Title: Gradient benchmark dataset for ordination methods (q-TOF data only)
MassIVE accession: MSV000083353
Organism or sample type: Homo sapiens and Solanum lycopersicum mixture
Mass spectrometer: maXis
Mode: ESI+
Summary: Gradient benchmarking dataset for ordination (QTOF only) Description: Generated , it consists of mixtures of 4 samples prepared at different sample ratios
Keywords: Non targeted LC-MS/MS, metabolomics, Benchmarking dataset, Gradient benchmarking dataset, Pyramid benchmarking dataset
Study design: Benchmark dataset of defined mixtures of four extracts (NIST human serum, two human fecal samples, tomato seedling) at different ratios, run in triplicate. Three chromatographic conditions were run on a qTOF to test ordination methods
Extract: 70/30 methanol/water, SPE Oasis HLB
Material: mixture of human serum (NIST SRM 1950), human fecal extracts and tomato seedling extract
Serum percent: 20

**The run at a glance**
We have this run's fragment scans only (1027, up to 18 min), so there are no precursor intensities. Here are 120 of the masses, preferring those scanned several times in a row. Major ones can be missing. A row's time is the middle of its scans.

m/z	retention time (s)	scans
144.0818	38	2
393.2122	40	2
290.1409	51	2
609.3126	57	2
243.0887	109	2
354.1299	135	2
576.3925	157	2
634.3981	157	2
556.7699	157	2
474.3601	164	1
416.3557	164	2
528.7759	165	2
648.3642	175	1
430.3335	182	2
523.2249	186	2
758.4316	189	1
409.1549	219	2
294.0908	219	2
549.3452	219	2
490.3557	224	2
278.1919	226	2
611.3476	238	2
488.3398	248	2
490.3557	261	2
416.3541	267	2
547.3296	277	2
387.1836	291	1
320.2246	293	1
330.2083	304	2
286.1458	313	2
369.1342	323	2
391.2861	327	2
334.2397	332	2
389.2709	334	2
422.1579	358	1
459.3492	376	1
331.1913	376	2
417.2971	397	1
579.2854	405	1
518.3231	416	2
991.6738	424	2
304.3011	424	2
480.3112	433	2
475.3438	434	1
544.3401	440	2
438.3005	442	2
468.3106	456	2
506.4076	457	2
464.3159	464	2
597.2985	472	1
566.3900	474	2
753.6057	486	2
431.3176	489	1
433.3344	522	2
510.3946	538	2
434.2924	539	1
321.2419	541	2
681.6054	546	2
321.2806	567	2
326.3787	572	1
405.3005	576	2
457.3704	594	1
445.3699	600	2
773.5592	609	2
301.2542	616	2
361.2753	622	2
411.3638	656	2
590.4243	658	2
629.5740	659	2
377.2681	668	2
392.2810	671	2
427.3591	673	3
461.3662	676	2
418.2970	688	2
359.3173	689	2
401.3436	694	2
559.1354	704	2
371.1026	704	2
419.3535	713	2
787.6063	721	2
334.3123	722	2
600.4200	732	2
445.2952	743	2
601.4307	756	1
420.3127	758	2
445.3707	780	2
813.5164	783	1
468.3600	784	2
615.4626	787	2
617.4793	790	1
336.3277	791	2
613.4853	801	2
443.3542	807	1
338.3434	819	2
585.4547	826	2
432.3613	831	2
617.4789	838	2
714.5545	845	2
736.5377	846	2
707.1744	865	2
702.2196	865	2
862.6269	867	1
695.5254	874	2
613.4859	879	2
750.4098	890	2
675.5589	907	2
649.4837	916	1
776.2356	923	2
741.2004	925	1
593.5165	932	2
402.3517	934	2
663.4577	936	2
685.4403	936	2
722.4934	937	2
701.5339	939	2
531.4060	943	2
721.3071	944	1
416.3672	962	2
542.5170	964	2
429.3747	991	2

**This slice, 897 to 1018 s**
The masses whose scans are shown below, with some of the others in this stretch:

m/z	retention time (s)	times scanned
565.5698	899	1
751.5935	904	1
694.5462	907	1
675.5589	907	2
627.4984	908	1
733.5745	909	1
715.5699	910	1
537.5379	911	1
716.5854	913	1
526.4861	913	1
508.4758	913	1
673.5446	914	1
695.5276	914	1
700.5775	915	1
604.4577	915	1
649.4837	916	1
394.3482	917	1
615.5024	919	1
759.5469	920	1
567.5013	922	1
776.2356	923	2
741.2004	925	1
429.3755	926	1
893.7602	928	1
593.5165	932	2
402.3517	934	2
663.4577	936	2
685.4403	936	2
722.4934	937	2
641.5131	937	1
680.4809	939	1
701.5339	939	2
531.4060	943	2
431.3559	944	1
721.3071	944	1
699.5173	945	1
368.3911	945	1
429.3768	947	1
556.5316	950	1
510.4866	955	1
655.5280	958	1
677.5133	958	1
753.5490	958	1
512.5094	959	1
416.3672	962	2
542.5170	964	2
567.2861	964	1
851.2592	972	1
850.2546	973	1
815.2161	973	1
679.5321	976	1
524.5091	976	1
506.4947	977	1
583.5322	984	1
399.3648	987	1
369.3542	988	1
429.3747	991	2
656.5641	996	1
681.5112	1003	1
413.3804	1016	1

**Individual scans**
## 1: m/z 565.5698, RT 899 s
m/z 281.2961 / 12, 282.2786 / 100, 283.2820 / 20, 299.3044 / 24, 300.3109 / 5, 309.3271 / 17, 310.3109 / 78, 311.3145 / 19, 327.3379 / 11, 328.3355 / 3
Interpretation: Ion C36H73N2O2+, likely [M+H]+ of C36H72N2O2; structure open. Class: Fatty Acyls.
Structure candidates for C36H72N2O2 [M+H]+, most likely first: 60% N-[2-(hexadecanoylamino)ethyl]octadecanamide, CCCCCCCCCCCCCCCCCC(=O)NCCNC(=O)CCCCCCCCCCCCCCC; 40% something else
Peak formulas, by exact mass: m/z 281.2961 C18H37N2+; m/z 282.2786 C18H36NO+; m/z 309.3271 C20H41N2+; m/z 310.3109 C20H40NO+; m/z 327.3379 C20H43N2O+

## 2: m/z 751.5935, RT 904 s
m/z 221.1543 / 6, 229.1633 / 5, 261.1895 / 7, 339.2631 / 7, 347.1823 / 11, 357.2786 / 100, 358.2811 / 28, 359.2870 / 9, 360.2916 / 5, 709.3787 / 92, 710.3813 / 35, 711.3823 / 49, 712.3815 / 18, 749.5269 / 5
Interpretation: Tentative composition C48H79O6+. A better scan would help confirm this. Much of the strong signal is not assigned to this ion.

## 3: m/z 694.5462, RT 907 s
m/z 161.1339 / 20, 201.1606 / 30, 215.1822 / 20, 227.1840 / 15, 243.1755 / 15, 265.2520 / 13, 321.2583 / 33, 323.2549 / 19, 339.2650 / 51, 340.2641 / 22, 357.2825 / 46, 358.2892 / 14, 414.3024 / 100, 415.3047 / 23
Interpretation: Tentative composition C44H72NO5+. A better scan would help confirm this.

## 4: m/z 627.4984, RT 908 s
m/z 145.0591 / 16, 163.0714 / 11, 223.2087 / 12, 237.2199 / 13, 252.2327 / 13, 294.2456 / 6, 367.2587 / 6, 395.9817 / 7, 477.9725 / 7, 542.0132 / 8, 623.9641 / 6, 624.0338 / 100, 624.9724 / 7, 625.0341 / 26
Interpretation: Tentative composition C40H67O5+. A better scan would help confirm this. Much of the strong signal is not assigned to this ion.

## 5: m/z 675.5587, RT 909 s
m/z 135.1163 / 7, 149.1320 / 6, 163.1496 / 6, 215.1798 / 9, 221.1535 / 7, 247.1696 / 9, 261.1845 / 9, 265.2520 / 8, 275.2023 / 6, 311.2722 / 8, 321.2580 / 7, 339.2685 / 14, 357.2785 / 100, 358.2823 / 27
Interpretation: The ion is C42H75O6+. Class: Steroids and steroid derivatives.
Peak formulas, by exact mass: m/z 135.1163 C10H15+; m/z 149.1320 C11H17+; m/z 215.1798 C16H23+; m/z 221.1535 C14H21O2+; m/z 247.1696 C16H23O2+; m/z 261.1845 C17H25O2+; m/z 265.2520 C18H33O+; m/z 275.2023 C18H27O2+; m/z 311.2722 C23H35+; m/z 321.2580 C24H33+; m/z 339.2685 C24H35O+; m/z 357.2785 C24H37O2+

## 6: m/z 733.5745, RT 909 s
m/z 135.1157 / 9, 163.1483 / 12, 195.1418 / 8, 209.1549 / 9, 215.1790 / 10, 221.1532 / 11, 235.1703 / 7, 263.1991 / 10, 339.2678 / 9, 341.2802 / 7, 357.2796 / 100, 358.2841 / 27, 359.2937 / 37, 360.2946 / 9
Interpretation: Tentative composition C48H77O5+.
Structure candidates, most likely first: 9% CCC=CCC=CCC=CCC=CCC=CCCCCCCCC(=O)OC1CCC2(C)C(CCC3C2CC(O)C2(C)C(C(C)CCC(=O)O)CCC32)C1 as [M+H]+; 8% CC(CCC(=O)O)C1CCC2C3CCC4CC(OC(=O)CCC(C)C5CCC6C7CCC8CC(O)CCC8(C)C7CC(O)C56C)CCC4(C)C3CCC12C as [M+H-H2O]+; 5% CC(CCC(=O)OC1CCC2(C)C(C1)CC(O)C1C2CCC2(C)C(C(C)CCC(=O)O)CCC12)C1CCC2C3C(O)CC4CCCCC4(C)C3CCC12C as [M+H-H2O]+; 5% CC(CCC(=O)OC1CCC2(C)C(CCC3C2CC(O)C2(C)C(C(C)CCC(=O)O)CCC32)C1)C1CCC2C3CCC4CC(O)CCC4(C)C3CCC12C as [M+H-H2O]+; 4% CC(CCC(=O)OC1CCC2(C)C(C1)CC(O)C1C2CCC2(C)C(C(C)CCC(=O)O)CCC12)C1CCC2C3CCC4CC(O)CCC4(C)C3CCC12C as [M+H-H2O]+ (in silico); 69% something else
Peak formulas, by exact mass: m/z 163.1483 C12H19+; m/z 209.1549 C13H21O2+; m/z 215.1790 C16H23+; m/z 221.1532 C14H21O2+; m/z 235.1703 C15H23O2+; m/z 339.2678 C24H35O+; m/z 357.2796 C24H37O2+; m/z 359.2937 C24H39O2+

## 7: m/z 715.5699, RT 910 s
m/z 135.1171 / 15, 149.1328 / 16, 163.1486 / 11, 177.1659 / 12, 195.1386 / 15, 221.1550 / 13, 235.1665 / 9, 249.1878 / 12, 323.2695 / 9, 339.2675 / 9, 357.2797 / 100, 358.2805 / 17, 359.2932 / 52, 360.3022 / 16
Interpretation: Tentative composition C48H75O4+. Another ion of the same compound would help confirm this.
Peak formulas, by exact mass: m/z 135.1171 C10H15+; m/z 149.1328 C11H17+; m/z 163.1486 C12H19+; m/z 195.1386 C12H19O2+; m/z 221.1550 C14H21O2+; m/z 339.2675 C24H35O+; m/z 357.2797 C24H37O2+; m/z 359.2932 C24H39O2+; m/z 360.3022 C24H40O2+•

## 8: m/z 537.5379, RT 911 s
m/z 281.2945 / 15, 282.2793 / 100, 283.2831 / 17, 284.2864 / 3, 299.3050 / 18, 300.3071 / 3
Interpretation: [M+H]+ of C34H68N2O2; a weak lead is N-[2-(hexadecanoylamino)ethyl]hexadecanamide, CCCCCCCCCCCCCCCC(=O)NCCNC(=O)CCCCCCCCCCCCCCC or something close to it. Class: Fatty Acyls.
Structure candidates for C34H68N2O2 [M+H]+, most likely first: 50% N-[2-(hexadecanoylamino)ethyl]hexadecanamide, CCCCCCCCCCCCCCCC(=O)NCCNC(=O)CCCCCCCCCCCCCCC; 50% something else
Peak formulas, by exact mass: m/z 281.2945 C18H37N2+; m/z 282.2793 C18H36NO+; m/z 299.3050 C18H39N2O+

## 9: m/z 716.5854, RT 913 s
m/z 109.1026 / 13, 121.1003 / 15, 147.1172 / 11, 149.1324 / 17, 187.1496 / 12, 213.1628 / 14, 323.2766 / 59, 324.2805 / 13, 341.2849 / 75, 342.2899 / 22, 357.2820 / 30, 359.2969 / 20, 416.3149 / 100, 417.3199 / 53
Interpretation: Tentative composition C44H78NO6+. A better scan would help confirm this.
Peak formulas, by exact mass: m/z 147.1172 C11H15+; m/z 149.1324 C11H17+; m/z 187.1496 C14H19+; m/z 341.2849 C24H37O+; m/z 359.2969 C24H39O2+; m/z 417.3199 C23H45O6+

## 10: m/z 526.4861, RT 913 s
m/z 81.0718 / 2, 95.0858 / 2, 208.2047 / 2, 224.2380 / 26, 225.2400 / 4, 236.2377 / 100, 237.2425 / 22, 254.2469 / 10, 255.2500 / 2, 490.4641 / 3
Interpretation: The ion is C32H64NO4+.
Peak formulas, by exact mass: m/z 224.2380 C15H30N+; m/z 236.2377 C16H30N+

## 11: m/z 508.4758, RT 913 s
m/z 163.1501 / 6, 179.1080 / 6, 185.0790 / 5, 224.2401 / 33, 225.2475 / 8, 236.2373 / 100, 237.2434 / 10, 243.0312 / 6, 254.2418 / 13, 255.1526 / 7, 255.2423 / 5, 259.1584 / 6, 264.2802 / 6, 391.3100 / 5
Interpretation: A weak lead: Cer 32:1;O3, C32H63NO4, [M+H-H2O]+. Another ion of the same compound would help confirm this.
Peak formulas, by exact mass: m/z 179.1080 C11H15O2+; m/z 236.2373 C16H30N+

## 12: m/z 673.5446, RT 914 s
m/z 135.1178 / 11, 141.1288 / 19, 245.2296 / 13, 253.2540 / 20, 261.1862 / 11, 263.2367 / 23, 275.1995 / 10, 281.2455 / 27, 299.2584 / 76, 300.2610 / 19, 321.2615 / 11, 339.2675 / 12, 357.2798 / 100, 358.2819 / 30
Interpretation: [M+H]+ of C42H72O6; a weak lead is CCCCCCCCC=CCCCCCCCC(=O)OC1CCC2(C)C(C1)CC(O)C1C2CC(O)C2(C)C(C(C)CCC(=O)O)CCC12 or something close to it.
Peak formulas, by exact mass: m/z 135.1178 C10H15+; m/z 253.2540 C17H33O+; m/z 261.1862 C17H25O2+; m/z 263.2367 C18H31O+; m/z 299.2584 C18H35O3+; m/z 339.2675 C24H35O+; m/z 357.2798 C24H37O2+

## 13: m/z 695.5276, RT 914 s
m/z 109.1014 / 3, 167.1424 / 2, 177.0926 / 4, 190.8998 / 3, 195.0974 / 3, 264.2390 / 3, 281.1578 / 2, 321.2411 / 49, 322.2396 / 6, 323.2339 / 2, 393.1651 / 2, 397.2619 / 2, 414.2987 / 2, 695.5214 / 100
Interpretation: Comes out with scan 12, and together they fit one molecule, C42H72O6, as [M+H]+ there and [M+Na]+ here. [M+Na]+ of C42H72O6; a weak lead is CCCCCCCCC=CCCCCCCCC(=O)OC1CCC2(C)C(C1)CC(O)C1C2CC(O)C2(C)C(C(C)CCC(=O)O)CCC12 or something close to it. Another ion of the same compound would help confirm this.
Peak formulas, by exact mass: m/z 109.1014 C8H13+; m/z 321.2411 C18H34NaO3+; m/z 323.2339 C21H32NaO+; m/z 695.5214 precursor

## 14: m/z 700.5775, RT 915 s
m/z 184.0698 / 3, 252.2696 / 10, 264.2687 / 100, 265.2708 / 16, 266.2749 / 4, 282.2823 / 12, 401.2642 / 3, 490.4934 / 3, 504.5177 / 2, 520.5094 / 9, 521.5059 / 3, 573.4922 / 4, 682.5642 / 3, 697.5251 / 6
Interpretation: HexCer 18:1;O2/16:0, C40H77NO8, [M+H]+; hexosylceramide by its class-specific fragments.
Peak formulas, by exact mass: m/z 252.2696 C17H34N+; m/z 264.2687 C18H34N+; m/z 520.5094 C34H66NO2+

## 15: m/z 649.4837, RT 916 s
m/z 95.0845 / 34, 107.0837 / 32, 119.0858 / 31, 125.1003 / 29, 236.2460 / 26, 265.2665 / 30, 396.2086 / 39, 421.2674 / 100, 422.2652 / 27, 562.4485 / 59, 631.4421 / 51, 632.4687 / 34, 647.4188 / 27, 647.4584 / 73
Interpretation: Tentative composition C40H66NaO5+. Another ion of the same compound would help confirm this.

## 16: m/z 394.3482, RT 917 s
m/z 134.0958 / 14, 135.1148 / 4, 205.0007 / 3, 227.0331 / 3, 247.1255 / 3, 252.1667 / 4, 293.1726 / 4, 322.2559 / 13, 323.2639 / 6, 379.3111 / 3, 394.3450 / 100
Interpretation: The ion is C28H44N+. A better scan would help confirm this.

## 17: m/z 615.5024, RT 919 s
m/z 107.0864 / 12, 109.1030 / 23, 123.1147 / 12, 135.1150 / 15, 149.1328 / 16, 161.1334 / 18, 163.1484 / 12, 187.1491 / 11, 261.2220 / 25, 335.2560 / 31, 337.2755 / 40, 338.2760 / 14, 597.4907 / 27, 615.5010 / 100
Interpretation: Tentative composition C39H67O5+.
Peak formulas, by exact mass: m/z 107.0864 C8H11+; m/z 149.1328 C11H17+; m/z 161.1334 C12H17+; m/z 163.1484 C12H19+; m/z 187.1491 C14H19+; m/z 261.2220 C18H29O+; m/z 337.2755 C21H37O3+; m/z 597.4907 C39H65O4+ (H2O lost); m/z 615.5010 precursor

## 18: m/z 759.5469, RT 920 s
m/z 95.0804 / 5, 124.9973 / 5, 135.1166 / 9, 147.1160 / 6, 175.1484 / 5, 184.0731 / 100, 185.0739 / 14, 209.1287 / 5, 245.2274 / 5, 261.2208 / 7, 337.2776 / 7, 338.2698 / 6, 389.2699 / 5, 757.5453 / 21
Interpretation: A weak lead: SM 39:8;O2, C44H75N2O6P, [M+H]+.
Peak formulas, by exact mass: m/z 135.1166 C10H15+; m/z 175.1484 C13H19+; m/z 184.0731 C5H15NO4P+; m/z 209.1287 C11H17N2O2+; m/z 245.2274 C18H29+; m/z 261.2208 C18H29O+; m/z 338.2698 C20H36NO3+

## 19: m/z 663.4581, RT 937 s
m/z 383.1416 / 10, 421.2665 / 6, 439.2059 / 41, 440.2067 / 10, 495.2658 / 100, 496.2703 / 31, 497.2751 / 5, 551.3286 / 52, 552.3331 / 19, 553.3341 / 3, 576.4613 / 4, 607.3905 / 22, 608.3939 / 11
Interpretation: Level 2: Tris(2,4-di-tert-butylphenyl)phosphate | C42H63O4P | [M+H]+ | CC(C)(C)c1cc(C(C)(C)C)ccc1OP(=O)(Oc1ccc(C(C)(C)C)cc1C(C)(C)C)Oc1ccc(C(C)(C)C)cc1C(C)(C)C. (Organic phosphoric acids and derivatives).
Peak formulas, by exact mass: m/z 383.1416 C22H24O4P+; m/z 439.2059 C26H32O4P+; m/z 495.2658 C30H40O4P+; m/z 551.3286 C34H48O4P+; m/z 607.3905 C38H56O4P+ (C4H8 lost)

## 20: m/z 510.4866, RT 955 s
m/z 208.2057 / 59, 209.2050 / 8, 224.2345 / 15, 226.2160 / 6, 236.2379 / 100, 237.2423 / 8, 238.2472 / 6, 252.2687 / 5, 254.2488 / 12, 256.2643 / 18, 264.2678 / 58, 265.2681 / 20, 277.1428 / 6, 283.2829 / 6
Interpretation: Ion C32H64NO3+, likely [M+H]+ of C32H63NO3; structure open. Class: Sphingolipids.
Peak formulas, by exact mass: m/z 208.2057 C14H26N+; m/z 226.2160 C14H28NO+; m/z 236.2379 C16H30N+; m/z 252.2687 C17H34N+; m/z 254.2488 C16H32NO+; m/z 256.2643 C16H34NO+; m/z 264.2678 C18H34N+

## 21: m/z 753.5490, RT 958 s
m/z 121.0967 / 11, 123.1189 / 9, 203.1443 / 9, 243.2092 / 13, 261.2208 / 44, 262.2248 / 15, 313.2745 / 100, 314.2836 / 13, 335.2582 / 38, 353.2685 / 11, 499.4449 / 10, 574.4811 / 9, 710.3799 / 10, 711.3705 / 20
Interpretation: A weak lead: PA 40:4, C43H77O8P, [M+H]+.
Peak formulas, by exact mass: m/z 203.1443 C14H19O+; m/z 261.2208 C18H29O+; m/z 313.2745 C19H37O3+; m/z 335.2582 C21H35O3+; m/z 353.2685 C21H37O4+

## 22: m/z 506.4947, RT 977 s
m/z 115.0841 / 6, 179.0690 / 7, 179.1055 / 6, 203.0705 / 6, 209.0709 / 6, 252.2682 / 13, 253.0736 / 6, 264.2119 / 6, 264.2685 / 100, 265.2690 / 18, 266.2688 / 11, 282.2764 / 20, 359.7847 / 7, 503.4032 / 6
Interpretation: Cer 18:1;O2/15:0, C33H65NO3, [M+H-H2O]+; ceramide by its class-specific fragments. Double-bond positions are not determined.
Peak formulas, by exact mass: m/z 252.2682 C17H34N+; m/z 264.2685 C18H34N+

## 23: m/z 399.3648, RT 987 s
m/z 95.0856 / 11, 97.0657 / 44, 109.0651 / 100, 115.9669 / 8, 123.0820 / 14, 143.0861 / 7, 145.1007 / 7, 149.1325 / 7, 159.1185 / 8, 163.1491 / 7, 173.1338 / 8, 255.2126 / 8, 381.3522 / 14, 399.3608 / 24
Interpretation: The ion is C28H47O+. Class: Steroids and steroid derivatives.
Peak formulas, by exact mass: m/z 95.0856 C7H11+; m/z 97.0657 C6H9O+; m/z 109.0651 C7H9O+; m/z 143.0861 C11H11+; m/z 145.1007 C11H13+; m/z 149.1325 C11H17+; m/z 163.1491 C12H19+; m/z 173.1338 C13H17+; m/z 255.2126 C19H27+; m/z 381.3522 C28H45+ (H2O lost); m/z 399.3608 precursor

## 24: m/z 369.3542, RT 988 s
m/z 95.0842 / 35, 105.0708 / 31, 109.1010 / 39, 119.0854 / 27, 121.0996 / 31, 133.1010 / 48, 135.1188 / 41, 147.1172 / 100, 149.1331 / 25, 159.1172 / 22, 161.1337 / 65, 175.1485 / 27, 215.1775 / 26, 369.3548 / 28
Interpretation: The ion is C27H45+. Class: Steroids and steroid derivatives.
Peak formulas, by exact mass: m/z 105.0708 C8H9+; m/z 109.1010 C8H13+; m/z 119.0854 C9H11+; m/z 133.1010 C10H13+; m/z 147.1172 C11H15+; m/z 149.1331 C11H17+; m/z 159.1172 C12H15+; m/z 161.1337 C12H17+; m/z 175.1485 C13H19+; m/z 369.3548 precursor

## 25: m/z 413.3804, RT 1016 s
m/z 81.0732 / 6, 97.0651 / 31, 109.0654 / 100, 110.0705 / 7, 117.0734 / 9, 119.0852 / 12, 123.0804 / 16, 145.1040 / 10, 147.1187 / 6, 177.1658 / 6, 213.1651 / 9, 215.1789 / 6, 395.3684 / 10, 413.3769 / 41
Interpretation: The ion is C29H49O+. Class: Steroids and steroid derivatives.
Peak formulas, by exact mass: m/z 97.0651 C6H9O+; m/z 109.0654 C7H9O+; m/z 119.0852 C9H11+; m/z 123.0804 C8H11O+; m/z 213.1651 C16H21+; m/z 215.1789 C16H23+; m/z 395.3684 C29H47+ (H2O lost); m/z 413.3769 precursor

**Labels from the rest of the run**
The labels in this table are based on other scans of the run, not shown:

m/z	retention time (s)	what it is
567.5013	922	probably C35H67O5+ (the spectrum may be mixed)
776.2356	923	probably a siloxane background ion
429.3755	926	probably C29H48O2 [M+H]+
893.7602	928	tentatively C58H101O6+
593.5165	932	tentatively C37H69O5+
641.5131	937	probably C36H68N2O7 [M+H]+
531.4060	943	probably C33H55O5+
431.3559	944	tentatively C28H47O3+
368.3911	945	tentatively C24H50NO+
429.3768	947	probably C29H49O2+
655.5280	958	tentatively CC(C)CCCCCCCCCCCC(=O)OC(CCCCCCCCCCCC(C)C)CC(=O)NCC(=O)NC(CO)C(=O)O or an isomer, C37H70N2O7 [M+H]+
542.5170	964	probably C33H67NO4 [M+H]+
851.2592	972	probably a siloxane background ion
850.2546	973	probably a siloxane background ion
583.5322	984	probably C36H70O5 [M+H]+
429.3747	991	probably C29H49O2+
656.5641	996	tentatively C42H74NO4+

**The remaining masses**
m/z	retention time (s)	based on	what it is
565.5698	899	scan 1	probably C36H72N2O2 [M+H]+
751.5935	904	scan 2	tentatively C48H79O6+ (the spectrum may be mixed)
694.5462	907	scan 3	tentatively C44H72NO5+
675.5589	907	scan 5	C42H75O6+
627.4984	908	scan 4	tentatively C40H67O5+ (the spectrum may be mixed)
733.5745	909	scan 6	tentatively C48H77O5+
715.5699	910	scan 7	tentatively C48H75O4+
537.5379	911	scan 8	tentatively N-[2-(hexadecanoylamino)ethyl]hexadecanamide or an isomer, C34H68N2O2 [M+H]+, usually a lab contaminant
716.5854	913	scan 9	tentatively C44H78NO6+
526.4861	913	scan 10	C32H64NO4+
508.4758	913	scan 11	tentatively Cer 32:1;O3, C32H63NO4 [M+H-H2O]+
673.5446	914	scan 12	tentatively CCCCCCCCC=CCCCCCCCC(=O)OC1CCC2(C)C(C1)CC(O)C1C2CC(O)C2(C)C(C(C)CCC(=O)O)CCC12 or an isomer, C42H72O6 [M+H]+
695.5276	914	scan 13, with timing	probably [M+Na]+ of the molecule that gives 673.5446 (C42H72O6)
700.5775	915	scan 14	HexCer 18:1;O2/16:0, C40H77NO8 [M+H]+
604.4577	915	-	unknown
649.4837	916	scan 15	tentatively C40H66NaO5+
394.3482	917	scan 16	probably C28H44N+
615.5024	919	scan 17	tentatively C39H67O5+
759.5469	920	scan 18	tentatively SM 39:8;O2, C44H75N2O6P [M+H]+
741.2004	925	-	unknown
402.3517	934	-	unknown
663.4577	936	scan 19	putatively Tris(2,4-di-tert-butylphenyl)phosphate, C42H63O4P [M+H]+, usually a lab contaminant
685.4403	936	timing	probably [M+Na]+ of the molecule that gives 663.4577 (putatively Tris(2,4-di-tert-butylphenyl)phosphate), usually a lab contaminant
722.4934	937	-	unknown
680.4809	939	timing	probably [M+NH4]+ of the molecule that gives 663.4577 (putatively Tris(2,4-di-tert-butylphenyl)phosphate), usually a lab contaminant
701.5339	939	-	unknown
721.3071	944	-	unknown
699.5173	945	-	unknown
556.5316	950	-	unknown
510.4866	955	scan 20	probably C32H63NO3 [M+H]+
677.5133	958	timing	probably [M+Na]+ of the molecule that gives 655.5280 (C37H70N2O7)
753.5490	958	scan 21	tentatively PA 40:4, C43H77O8P [M+H]+
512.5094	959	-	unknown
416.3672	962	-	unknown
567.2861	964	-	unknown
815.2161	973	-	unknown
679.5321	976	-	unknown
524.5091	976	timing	probably [M+H]+ of the molecule that gives 506.4947 (Cer 18:1;O2/15:0)
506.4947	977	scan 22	Cer 18:1;O2/15:0, C33H65NO3 [M+H-H2O]+
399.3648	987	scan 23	C28H47O+
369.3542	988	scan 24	C27H45+
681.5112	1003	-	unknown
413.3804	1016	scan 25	C29H49O+

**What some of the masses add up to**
- At 914 s, 2 masses probably come from one molecule, tentatively CCCCCCCCC=CCCCCCCCC(=O)OC1CCC2(C)C(C1)CC(O)C1C2CC(O)C2(C)C(C(C)CCC(=O)O)CCC12 or an isomer (C42H72O6): 673.5446 [M+H]+ and 695.5276 [M+Na]+.
- At 936 s, 3 masses probably come from one molecule, putatively Tris(2,4-di-tert-butylphenyl)phosphate (C42H63O4P), usually a lab contaminant: 663.4577 [M+H]+, 685.4403 [M+Na]+ and 680.4809 [M+NH4]+.
- At 958 s, 2 masses probably come from one molecule, tentatively CC(C)CCCCCCCCCCCC(=O)OC(CCCCCCCCCCCC(C)C)CC(=O)NCC(=O)NC(CO)C(=O)O or an isomer (C37H70N2O7): 655.5280 [M+H]+ and 677.5133 [M+Na]+.
- At 977 s, 2 masses probably come from one molecule, Cer 18:1;O2/15:0 (C33H65NO3): 506.4947 [M+H-H2O]+ and 524.5091 [M+H]+.